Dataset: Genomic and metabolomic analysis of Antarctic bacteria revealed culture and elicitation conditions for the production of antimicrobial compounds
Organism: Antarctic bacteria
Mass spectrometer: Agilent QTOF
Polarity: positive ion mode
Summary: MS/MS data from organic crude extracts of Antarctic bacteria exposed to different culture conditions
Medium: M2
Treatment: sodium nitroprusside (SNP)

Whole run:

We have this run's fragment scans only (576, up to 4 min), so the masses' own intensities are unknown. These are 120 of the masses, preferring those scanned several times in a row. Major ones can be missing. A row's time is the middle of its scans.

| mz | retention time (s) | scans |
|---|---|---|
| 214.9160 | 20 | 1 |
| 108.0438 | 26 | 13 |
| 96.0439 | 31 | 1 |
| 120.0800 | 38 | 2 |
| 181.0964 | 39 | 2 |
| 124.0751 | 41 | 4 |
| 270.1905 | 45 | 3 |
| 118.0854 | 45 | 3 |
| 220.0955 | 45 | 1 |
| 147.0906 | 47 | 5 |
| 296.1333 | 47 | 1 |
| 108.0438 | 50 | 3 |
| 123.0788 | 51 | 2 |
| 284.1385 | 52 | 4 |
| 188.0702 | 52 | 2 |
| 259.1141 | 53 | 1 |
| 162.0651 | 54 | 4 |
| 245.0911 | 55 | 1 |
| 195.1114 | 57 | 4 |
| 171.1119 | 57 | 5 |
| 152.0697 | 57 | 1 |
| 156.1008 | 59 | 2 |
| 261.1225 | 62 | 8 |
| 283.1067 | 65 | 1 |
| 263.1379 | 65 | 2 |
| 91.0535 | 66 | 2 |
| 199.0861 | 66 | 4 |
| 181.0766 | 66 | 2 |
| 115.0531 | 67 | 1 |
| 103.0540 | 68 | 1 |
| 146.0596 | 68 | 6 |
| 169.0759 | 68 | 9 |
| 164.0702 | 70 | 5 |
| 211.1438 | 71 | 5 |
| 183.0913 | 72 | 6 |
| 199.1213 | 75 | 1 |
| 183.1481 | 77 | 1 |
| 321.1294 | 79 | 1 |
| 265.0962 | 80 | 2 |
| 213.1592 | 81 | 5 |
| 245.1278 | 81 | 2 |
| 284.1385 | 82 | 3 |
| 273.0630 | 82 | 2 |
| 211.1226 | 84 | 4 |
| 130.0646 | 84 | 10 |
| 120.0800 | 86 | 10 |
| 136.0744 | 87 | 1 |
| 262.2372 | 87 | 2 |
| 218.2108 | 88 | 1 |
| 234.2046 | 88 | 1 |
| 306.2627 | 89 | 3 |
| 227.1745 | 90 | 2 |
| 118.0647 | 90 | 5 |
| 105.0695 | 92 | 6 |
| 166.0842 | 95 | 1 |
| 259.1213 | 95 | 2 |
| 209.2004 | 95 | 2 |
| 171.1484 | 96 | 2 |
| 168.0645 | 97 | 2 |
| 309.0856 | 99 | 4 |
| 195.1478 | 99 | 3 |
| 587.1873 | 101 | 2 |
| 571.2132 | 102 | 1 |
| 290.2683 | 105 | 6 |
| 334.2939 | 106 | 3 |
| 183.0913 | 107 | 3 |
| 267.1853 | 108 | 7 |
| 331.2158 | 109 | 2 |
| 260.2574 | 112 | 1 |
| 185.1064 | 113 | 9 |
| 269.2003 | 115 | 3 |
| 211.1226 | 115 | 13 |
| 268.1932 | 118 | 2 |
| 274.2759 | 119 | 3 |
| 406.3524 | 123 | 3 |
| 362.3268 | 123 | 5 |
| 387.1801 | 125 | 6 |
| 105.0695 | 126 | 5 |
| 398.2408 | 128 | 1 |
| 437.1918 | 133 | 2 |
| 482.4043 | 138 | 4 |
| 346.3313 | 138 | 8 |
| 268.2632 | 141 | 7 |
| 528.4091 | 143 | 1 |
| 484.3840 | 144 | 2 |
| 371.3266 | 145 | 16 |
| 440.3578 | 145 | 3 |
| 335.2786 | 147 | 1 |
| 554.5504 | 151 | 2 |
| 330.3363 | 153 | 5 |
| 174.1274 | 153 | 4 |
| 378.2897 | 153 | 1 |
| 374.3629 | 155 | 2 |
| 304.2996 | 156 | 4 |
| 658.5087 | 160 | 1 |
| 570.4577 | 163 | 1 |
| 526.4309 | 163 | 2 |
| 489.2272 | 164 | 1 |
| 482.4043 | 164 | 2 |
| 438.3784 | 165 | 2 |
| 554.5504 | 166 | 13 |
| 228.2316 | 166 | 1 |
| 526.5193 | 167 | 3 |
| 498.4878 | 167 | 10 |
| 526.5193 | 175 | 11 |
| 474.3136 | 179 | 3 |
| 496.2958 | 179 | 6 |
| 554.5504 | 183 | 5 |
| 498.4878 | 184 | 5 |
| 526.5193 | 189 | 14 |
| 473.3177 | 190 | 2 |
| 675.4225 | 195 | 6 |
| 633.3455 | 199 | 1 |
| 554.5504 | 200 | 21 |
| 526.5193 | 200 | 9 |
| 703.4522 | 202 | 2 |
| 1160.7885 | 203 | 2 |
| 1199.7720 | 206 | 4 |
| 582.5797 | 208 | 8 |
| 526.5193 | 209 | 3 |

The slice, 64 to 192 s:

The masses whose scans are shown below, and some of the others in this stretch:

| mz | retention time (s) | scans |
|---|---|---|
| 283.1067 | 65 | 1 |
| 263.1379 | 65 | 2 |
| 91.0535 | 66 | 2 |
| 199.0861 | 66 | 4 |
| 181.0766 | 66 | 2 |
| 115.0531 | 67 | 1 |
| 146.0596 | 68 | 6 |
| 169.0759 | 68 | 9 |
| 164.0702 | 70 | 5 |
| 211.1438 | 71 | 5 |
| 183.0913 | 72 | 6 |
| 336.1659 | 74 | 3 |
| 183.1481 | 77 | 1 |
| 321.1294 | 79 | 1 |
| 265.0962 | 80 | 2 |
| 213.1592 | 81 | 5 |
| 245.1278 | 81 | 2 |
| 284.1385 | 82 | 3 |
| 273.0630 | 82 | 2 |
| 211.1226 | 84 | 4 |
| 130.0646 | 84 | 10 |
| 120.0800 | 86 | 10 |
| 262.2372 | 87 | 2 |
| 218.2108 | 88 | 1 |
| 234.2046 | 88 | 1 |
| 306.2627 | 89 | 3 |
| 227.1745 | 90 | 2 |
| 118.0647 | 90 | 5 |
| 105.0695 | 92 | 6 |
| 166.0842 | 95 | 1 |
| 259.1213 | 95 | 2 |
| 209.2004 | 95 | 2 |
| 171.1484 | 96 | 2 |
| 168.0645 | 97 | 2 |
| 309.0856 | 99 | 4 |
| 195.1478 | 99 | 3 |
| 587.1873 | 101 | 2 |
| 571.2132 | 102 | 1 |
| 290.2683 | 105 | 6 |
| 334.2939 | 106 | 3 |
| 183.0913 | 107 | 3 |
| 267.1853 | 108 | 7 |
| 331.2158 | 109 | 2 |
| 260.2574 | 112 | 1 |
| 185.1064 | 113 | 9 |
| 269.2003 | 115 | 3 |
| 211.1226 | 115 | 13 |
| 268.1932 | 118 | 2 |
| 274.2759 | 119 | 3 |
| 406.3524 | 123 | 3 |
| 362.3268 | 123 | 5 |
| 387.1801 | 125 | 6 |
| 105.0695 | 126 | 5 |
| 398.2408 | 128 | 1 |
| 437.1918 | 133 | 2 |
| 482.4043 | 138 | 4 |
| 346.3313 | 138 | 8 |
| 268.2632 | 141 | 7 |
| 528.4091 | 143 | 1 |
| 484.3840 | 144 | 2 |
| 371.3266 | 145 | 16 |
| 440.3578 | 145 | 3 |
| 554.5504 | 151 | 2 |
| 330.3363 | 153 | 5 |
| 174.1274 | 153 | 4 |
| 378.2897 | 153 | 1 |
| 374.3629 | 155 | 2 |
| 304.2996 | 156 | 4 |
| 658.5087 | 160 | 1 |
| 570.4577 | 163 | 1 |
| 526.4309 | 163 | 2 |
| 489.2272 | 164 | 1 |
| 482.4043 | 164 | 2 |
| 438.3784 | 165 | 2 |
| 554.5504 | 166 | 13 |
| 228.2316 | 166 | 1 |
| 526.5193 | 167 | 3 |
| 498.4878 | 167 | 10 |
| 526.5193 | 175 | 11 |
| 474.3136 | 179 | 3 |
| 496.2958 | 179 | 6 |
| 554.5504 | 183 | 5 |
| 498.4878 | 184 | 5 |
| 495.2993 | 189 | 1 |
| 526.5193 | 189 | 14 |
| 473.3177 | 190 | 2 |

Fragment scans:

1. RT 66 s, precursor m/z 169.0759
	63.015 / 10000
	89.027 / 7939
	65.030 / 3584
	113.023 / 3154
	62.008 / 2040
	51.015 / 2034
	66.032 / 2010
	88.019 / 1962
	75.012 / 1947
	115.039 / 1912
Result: The ion is C11H9N2+. This scan alone may not settle the call. Much of the strong signal is not assigned to this ion.

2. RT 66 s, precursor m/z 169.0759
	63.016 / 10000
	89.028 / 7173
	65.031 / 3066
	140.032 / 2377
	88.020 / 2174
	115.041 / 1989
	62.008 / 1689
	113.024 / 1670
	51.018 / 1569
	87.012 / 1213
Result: The ion is C11H9N2+. This scan alone may not settle the call. Much of the strong signal is not assigned to this ion.

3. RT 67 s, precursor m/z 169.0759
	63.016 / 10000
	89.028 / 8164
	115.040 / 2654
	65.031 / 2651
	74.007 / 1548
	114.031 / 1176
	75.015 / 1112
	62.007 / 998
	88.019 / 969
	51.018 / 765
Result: The ion is C11H9N2+. This scan alone may not settle the call. Much of the strong signal is not assigned to this ion.

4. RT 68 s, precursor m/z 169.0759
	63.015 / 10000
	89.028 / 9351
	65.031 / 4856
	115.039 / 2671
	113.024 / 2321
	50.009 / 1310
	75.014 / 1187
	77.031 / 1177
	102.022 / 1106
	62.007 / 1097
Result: The ion is C11H9N2+. This scan alone may not settle the call. Much of the strong signal is not assigned to this ion.

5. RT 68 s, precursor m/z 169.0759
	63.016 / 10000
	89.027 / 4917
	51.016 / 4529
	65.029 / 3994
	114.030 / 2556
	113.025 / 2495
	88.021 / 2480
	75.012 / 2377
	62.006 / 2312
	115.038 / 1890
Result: The ion is C11H9N2+. This scan alone may not settle the call. Much of the strong signal is not assigned to this ion.

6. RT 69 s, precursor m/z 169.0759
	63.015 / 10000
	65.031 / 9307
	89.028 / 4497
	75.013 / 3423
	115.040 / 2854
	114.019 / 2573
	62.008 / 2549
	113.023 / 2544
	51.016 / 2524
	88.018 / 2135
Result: The ion is C11H9N2+. This scan alone may not settle the call. Much of the strong signal is not assigned to this ion.

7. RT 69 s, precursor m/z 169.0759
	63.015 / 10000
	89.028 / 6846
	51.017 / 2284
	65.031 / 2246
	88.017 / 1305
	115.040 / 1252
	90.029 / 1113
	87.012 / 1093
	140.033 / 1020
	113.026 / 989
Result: The ion is C11H9N2+. This scan alone may not settle the call. Much of the strong signal is not assigned to this ion.

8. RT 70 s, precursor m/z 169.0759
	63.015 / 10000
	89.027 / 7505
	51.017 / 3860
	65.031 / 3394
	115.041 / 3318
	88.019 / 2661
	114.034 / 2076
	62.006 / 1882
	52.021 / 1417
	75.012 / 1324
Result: The ion is C11H9N2+. This scan alone may not settle the call. Much of the strong signal is not assigned to this ion.

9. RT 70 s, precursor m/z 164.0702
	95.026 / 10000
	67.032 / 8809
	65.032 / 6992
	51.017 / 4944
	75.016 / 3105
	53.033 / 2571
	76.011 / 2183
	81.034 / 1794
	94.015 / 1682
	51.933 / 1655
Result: Tentative composition C9H10NO2+. This scan alone may not settle the call. Much of the strong signal is not assigned to this ion.

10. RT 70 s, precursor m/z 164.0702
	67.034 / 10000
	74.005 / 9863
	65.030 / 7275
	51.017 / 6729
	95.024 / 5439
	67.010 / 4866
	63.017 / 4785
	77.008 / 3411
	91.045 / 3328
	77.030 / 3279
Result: Tentative composition C9H10NO2+. This scan alone may not settle the call. Much of the strong signal is not assigned to this ion.

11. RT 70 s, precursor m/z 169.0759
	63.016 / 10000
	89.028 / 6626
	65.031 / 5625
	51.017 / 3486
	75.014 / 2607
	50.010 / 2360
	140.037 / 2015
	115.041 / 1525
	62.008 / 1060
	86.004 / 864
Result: The ion is C11H9N2+. This scan alone may not settle the call. Much of the strong signal is not assigned to this ion.

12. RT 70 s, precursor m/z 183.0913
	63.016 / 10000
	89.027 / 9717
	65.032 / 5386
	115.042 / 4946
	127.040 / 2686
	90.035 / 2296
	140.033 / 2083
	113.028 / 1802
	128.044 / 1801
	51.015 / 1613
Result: Tentative composition C12H11N2+. This scan alone may not settle the call. Much of the strong signal is not assigned to this ion.

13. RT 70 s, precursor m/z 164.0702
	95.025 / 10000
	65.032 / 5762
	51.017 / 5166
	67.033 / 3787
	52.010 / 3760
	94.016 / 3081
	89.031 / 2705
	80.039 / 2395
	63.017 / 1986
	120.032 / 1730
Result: Tentative composition C9H10NO2+. Another ion of the same compound would help confirm this. Much of the strong signal is not assigned to this ion.

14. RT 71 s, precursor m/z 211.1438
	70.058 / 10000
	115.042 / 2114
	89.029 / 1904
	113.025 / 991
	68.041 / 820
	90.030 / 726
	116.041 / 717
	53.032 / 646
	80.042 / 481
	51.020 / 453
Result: Tentative composition C11H19N2O2+. This scan alone may not settle the call. Much of the strong signal is not assigned to this ion.

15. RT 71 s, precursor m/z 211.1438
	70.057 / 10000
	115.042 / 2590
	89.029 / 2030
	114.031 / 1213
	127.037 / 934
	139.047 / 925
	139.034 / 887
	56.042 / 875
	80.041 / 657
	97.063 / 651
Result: Tentative composition C11H19N2O2+. This scan alone may not settle the call. Much of the strong signal is not assigned to this ion.

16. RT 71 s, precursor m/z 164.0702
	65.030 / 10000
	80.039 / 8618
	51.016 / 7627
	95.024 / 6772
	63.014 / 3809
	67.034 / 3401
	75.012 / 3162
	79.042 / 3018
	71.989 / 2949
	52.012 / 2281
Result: Tentative composition C9H10NO2+. This scan alone may not settle the call. Much of the strong signal is not assigned to this ion.

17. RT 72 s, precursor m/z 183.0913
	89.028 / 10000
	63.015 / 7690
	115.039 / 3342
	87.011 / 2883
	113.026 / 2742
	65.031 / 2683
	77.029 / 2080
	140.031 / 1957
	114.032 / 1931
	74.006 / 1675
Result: The ion is C12H11N2+. This scan alone may not settle the call. Much of the strong signal is not assigned to this ion.

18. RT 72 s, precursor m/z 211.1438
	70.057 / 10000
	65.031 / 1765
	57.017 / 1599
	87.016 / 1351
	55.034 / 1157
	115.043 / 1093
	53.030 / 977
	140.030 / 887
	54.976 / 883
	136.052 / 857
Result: Tentative composition C11H19N2O2+. This scan alone may not settle the call. Much of the strong signal is not assigned to this ion.

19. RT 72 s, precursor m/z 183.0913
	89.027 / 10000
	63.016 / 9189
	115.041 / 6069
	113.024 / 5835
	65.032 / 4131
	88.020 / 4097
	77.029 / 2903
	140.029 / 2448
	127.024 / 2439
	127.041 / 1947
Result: The ion is C12H11N2+. This scan alone may not settle the call. Much of the strong signal is not assigned to this ion.

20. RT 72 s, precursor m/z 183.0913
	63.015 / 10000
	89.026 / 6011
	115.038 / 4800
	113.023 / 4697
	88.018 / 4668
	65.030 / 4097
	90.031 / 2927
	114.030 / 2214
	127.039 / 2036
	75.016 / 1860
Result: The ion is C12H11N2+. This scan alone may not settle the call. Much of the strong signal is not assigned to this ion.

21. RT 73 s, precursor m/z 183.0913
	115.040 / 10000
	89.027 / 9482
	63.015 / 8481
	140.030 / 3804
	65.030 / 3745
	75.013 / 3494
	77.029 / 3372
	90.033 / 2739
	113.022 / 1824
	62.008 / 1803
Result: The ion is C12H11N2+. This scan alone may not settle the call. Much of the strong signal is not assigned to this ion.

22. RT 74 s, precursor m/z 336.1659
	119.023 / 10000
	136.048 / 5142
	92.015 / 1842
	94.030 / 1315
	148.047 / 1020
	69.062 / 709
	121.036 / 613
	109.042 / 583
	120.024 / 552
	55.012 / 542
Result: Tentative composition C15H22N5O4+. This scan alone may not settle the call. Estimated probability 0.85.
Assigned peaks:
  94.030: C5H4NO+

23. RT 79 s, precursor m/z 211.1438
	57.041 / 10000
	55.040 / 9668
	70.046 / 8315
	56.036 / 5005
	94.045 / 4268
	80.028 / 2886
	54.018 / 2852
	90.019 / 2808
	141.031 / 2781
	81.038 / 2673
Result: Tentative composition C11H19N2O2+. This scan alone may not settle the call. Much of the strong signal is not assigned to this ion.

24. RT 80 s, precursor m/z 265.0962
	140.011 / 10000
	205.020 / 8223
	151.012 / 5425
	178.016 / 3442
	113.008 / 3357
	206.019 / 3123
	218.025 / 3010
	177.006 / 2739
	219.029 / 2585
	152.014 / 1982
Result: Tentative composition C16H13N2O2+. This scan alone may not settle the call. Much of the strong signal is not assigned to this ion.

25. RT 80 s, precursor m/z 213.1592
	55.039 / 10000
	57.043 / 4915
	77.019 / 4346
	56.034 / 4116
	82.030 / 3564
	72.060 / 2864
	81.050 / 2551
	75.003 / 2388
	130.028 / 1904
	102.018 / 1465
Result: Tentative composition C11H21N2O2+. This scan alone may not settle the call. Much of the strong signal is not assigned to this ion.

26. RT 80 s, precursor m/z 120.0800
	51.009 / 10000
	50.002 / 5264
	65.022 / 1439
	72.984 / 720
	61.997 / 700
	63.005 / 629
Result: The ion is C8H10N+. Estimated probability 0.99.
Assigned peaks:
  50.002: C3N+ loss of C5H10

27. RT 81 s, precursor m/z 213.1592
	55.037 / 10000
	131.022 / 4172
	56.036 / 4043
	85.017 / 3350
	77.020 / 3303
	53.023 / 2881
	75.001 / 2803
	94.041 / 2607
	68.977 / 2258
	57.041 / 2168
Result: Tentative composition C11H21N2O2+. This scan alone may not settle the call. Much of the strong signal is not assigned to this ion.

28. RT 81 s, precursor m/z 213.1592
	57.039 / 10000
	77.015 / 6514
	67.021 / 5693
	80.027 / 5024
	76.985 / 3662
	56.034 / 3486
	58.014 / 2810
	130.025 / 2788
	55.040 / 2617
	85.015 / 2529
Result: Tentative composition C11H21N2O2+. This scan alone may not settle the call. Much of the strong signal is not assigned to this ion.

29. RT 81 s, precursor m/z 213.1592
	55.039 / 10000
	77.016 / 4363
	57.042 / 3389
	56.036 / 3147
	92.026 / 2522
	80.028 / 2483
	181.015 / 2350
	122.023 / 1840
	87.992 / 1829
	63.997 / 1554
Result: Tentative composition C11H21N2O2+. This scan alone may not settle the call. Much of the strong signal is not assigned to this ion.

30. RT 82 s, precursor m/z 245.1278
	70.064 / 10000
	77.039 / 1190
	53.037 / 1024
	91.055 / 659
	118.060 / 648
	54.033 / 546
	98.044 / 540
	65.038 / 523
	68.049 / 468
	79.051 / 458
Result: [M+H]+ of C14H16N2O2; a weak lead is cyclo(L-Phe-D-Pro), O=C1NC(Cc2ccccc2)C(=O)N2CCCC12 or something close to it. Estimated probability 0.68.
Assigned peaks:
  53.037: C4H5+ loss of C10H12N2O2
  54.033: C3H4N+ loss of C11H13NO2
  65.038: C5H5+ loss of C9H12N2O2
  68.049: C4H6N+ loss of C10H11NO2
  70.064: C4H8N+ loss of C10H9NO2
  77.039: C6H5+ loss of C8H12N2O2
  91.055: C7H7+ loss of C7H10N2O2

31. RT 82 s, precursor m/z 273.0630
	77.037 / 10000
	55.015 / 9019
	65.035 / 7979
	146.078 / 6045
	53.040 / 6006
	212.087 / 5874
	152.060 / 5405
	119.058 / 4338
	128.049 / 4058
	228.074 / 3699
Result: By mass alone: 128.049 C9H6N+, 53.040 C4H5+.

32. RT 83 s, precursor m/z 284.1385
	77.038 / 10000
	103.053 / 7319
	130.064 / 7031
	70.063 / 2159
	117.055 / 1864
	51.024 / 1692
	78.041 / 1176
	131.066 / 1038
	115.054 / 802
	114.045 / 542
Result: [M+H]+ of C16H17N3O2. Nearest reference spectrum cyclo(L-Trp-L-Pro), O=C1C(Cc2c[nH]c3ccccc23)NC(=O)C2CCCN12; the fit is partial, so an isomer is as likely. Compound class: Organic acids and derivatives / Carboxylic acids and derivatives.
Assigned peaks:
  51.024: C4H3+
  70.063: C4H8N+
  77.038: C6H5+
  103.053: C8H7+ loss of C8H11N3O2
  115.054: C9H7+ loss of C7H11N3O2
  130.064: C9H8N+ loss of C7H10N2O2

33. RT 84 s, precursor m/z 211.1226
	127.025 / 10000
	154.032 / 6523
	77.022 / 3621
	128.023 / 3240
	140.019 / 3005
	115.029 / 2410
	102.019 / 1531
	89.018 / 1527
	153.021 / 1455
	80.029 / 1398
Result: The ion is C14H15N2+. This scan alone may not settle the call. Much of the strong signal is not assigned to this ion.

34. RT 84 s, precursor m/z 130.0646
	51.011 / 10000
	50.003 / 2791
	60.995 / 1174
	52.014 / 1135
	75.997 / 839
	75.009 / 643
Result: Tentatively Quinoline, c1ccc2ncccc2c1 (C9H7N, [M+H]+). This scan alone may not settle the call. Estimated probability 0.69.
Structure candidates for C9H7N [M+H]+, most likely first:
  0.69 Quinoline, c1ccc2ncccc2c1
  0.06 Isoquinoline, c1ccc2cnccc2c1
  0.25 none of these
Assigned peaks:
  50.003: C3N+ loss of C6H8

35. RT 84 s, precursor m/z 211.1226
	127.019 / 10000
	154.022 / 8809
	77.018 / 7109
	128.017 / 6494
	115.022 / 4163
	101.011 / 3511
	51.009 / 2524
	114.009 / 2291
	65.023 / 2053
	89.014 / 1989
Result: The ion is C14H15N2+. This scan alone may not settle the call. Much of the strong signal is not assigned to this ion.

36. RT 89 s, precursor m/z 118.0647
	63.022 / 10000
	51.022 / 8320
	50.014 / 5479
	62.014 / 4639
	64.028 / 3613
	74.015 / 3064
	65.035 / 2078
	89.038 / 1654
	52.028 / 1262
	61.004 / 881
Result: The ion is C8H8N+. Estimated probability 1.00.
Assigned peaks:
  51.022: C4H3+ loss of C4H5N
  63.022: C5H3+ loss of C3H5N
  89.038: C7H5+ loss of CH3N

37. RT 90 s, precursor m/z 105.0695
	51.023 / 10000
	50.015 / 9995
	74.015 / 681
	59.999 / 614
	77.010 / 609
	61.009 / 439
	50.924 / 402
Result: The ion is C8H9+. Estimated probability 1.00.
Assigned peaks:
  51.023: C4H3+ loss of C4H6

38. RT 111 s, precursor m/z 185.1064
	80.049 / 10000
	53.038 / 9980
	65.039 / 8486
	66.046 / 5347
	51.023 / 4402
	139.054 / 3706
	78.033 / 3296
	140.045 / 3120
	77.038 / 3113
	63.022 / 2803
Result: Ion C12H13N2+, likely [M+H]+ of C12H12N2; structure open. Estimated probability 0.97.
Assigned peaks:
  51.023: C4H3+ loss of C8H10N2
  53.038: C4H5+ loss of C8H8N2
  63.022: C5H3+ loss of C7H10N2
  65.039: C5H5+ loss of C7H8N2
  77.038: C6H5+ loss of C6H8N2
  78.033: C5H4N+ loss of C7H9N
  80.049: C5H6N+ loss of C7H7N
  139.054: C11H7+ loss of CH6N2

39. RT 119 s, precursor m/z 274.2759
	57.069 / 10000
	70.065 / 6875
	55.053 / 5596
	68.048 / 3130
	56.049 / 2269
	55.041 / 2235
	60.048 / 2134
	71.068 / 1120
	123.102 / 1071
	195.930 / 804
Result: Formula C16H35NO2, ion [M+H]+. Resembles Lauryldiethanolamine (C(CCCCC)CCCCCCN(CCO)CCO) but not peak for peak; possibly an isomer. Branching and double-bond position are not determined by this spectrum.
Assigned peaks:
  55.053: C4H7+
  56.049: C3H6N+
  57.069: C4H9+
  68.048: C4H6N+
  70.065: C4H8N+

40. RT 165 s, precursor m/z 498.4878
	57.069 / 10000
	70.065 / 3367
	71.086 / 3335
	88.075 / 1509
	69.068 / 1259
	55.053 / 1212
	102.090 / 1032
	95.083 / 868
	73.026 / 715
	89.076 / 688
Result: The ion is C31H64NO3+. Estimated probability 0.93.
Assigned peaks:
  55.053: C4H7+
  57.069: C4H9+
  69.068: C5H9+
  71.086: C5H11+

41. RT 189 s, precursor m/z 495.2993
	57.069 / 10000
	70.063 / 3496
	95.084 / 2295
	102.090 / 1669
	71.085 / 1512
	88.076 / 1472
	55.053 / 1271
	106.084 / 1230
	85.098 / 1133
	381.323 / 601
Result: Ion C29H45NaO3P+, likely [M+Na]+ of C29H45O3P; structure open. Another ion of the same compound would help confirm this. Estimated probability 0.91.
Assigned peaks:
  55.053: C4H7+
  57.069: C4H9+
  71.085: C5H11+

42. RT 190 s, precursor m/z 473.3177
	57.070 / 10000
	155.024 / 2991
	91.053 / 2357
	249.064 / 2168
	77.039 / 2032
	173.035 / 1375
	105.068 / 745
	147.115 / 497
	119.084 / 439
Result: Appears at about the same time as scan 41, and together they fit one molecule, C29H45O3P, as [M+Na]+ there and [M+H]+ here. The ion is then C29H46O3P+.
Assigned peaks:
  57.070: C4H9+
  77.039: C6H5+
  91.053: C7H7+
  105.068: C8H9+
  119.084: C9H11+
  147.115: C11H15+
  173.035: C7H10O3P+

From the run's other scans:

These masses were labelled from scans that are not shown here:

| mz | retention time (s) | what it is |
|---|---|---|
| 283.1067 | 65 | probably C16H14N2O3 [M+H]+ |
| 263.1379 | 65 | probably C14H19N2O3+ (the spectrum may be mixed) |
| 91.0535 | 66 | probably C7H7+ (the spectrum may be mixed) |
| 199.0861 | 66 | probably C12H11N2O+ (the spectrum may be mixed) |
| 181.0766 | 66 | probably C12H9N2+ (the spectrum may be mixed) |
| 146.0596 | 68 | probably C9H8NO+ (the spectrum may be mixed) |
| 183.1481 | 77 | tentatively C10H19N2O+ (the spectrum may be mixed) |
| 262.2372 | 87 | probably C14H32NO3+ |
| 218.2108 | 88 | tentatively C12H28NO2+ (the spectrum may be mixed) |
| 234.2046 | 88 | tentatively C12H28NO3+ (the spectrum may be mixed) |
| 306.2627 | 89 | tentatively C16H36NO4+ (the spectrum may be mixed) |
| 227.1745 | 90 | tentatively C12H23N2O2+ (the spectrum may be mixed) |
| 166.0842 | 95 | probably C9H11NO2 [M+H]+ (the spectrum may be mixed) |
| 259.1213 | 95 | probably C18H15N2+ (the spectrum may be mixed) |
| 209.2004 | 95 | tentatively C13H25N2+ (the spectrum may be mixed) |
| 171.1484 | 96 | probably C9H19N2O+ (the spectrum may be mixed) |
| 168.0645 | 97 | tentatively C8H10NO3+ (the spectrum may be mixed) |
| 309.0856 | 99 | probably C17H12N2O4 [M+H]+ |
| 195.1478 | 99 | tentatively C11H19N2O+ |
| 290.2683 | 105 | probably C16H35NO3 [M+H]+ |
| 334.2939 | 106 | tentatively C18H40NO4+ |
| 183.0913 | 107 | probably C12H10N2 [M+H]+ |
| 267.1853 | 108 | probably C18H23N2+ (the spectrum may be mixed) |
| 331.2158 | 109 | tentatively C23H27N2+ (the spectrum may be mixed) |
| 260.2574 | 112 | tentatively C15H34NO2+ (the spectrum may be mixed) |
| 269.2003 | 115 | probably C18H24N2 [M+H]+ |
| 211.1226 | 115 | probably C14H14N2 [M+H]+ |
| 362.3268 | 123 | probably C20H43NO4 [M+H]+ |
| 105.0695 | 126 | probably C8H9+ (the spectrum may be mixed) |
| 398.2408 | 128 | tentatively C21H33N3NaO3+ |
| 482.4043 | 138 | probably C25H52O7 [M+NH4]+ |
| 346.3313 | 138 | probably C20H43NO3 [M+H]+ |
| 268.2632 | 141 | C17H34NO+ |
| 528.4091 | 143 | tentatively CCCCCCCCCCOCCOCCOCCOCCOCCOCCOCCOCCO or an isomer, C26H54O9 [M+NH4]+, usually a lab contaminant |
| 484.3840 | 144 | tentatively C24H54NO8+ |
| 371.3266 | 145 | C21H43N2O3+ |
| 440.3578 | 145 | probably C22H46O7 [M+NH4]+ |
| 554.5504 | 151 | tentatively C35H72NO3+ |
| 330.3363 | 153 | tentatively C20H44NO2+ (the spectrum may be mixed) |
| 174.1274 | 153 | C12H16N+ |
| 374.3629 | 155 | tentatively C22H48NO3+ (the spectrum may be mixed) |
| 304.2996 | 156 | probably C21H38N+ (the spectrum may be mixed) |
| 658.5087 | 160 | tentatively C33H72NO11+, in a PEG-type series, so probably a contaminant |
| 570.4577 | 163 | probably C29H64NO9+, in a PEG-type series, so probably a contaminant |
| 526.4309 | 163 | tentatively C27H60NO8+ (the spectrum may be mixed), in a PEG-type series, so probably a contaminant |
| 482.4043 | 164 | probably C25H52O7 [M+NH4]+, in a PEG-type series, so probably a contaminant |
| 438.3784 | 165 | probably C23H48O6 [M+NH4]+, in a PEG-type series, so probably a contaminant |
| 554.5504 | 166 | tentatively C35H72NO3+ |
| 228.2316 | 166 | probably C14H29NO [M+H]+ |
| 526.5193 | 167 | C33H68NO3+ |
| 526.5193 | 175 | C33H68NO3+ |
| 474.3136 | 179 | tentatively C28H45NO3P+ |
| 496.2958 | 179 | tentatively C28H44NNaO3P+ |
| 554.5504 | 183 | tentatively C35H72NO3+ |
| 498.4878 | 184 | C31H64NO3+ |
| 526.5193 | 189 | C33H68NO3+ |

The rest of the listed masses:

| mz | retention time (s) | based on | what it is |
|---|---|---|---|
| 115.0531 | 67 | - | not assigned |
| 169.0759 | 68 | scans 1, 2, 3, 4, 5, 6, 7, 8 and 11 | probably C11H9N2+ (the spectrum may be mixed) |
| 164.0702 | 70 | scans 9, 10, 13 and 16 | tentatively C9H10NO2+ (the spectrum may be mixed) |
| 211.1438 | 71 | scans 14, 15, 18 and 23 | tentatively C11H19N2O2+ (the spectrum may be mixed) |
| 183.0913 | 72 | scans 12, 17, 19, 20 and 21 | tentatively C12H11N2+ (the spectrum may be mixed) |
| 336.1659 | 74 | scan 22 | tentatively C15H22N5O4+ |
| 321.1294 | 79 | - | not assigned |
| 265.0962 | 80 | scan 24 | tentatively C16H13N2O2+ (the spectrum may be mixed) |
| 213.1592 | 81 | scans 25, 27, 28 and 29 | tentatively C11H21N2O2+ (the spectrum may be mixed) |
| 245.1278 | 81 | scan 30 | tentatively cyclo(L-Phe-D-Pro) or an isomer, C14H16N2O2 [M+H]+ |
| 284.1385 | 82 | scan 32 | tentatively cyclo(L-Trp-L-Pro) or an isomer, C16H17N3O2 [M+H]+ |
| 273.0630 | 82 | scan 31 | not assigned |
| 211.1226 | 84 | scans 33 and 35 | probably C14H15N2+ (the spectrum may be mixed) |
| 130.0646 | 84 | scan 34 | tentatively Quinoline, C9H7N [M+H]+ |
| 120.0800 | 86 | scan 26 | C8H10N+ |
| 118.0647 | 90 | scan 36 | C8H8N+ |
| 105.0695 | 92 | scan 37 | C8H9+ |
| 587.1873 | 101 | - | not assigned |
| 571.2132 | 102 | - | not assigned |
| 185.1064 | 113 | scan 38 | probably C12H12N2 [M+H]+ |
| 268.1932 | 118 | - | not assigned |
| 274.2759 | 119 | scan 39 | tentatively Lauryldiethanolamine or an isomer, C16H35NO2 [M+H]+, usually a lab contaminant |
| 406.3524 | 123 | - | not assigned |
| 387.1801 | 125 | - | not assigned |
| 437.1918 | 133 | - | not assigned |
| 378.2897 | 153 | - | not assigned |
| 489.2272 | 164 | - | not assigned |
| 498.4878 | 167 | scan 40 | C31H64NO3+ |
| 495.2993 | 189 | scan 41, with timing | probably [M+Na]+ of the molecule that gives 473.3177 (C29H45O3P) |
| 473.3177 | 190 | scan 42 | probably C29H45O3P [M+H]+ |

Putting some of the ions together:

- At 190 s, 2 masses probably come from one molecule, C29H45O3P: 473.3177 [M+H]+ and 495.2993 [M+Na]+.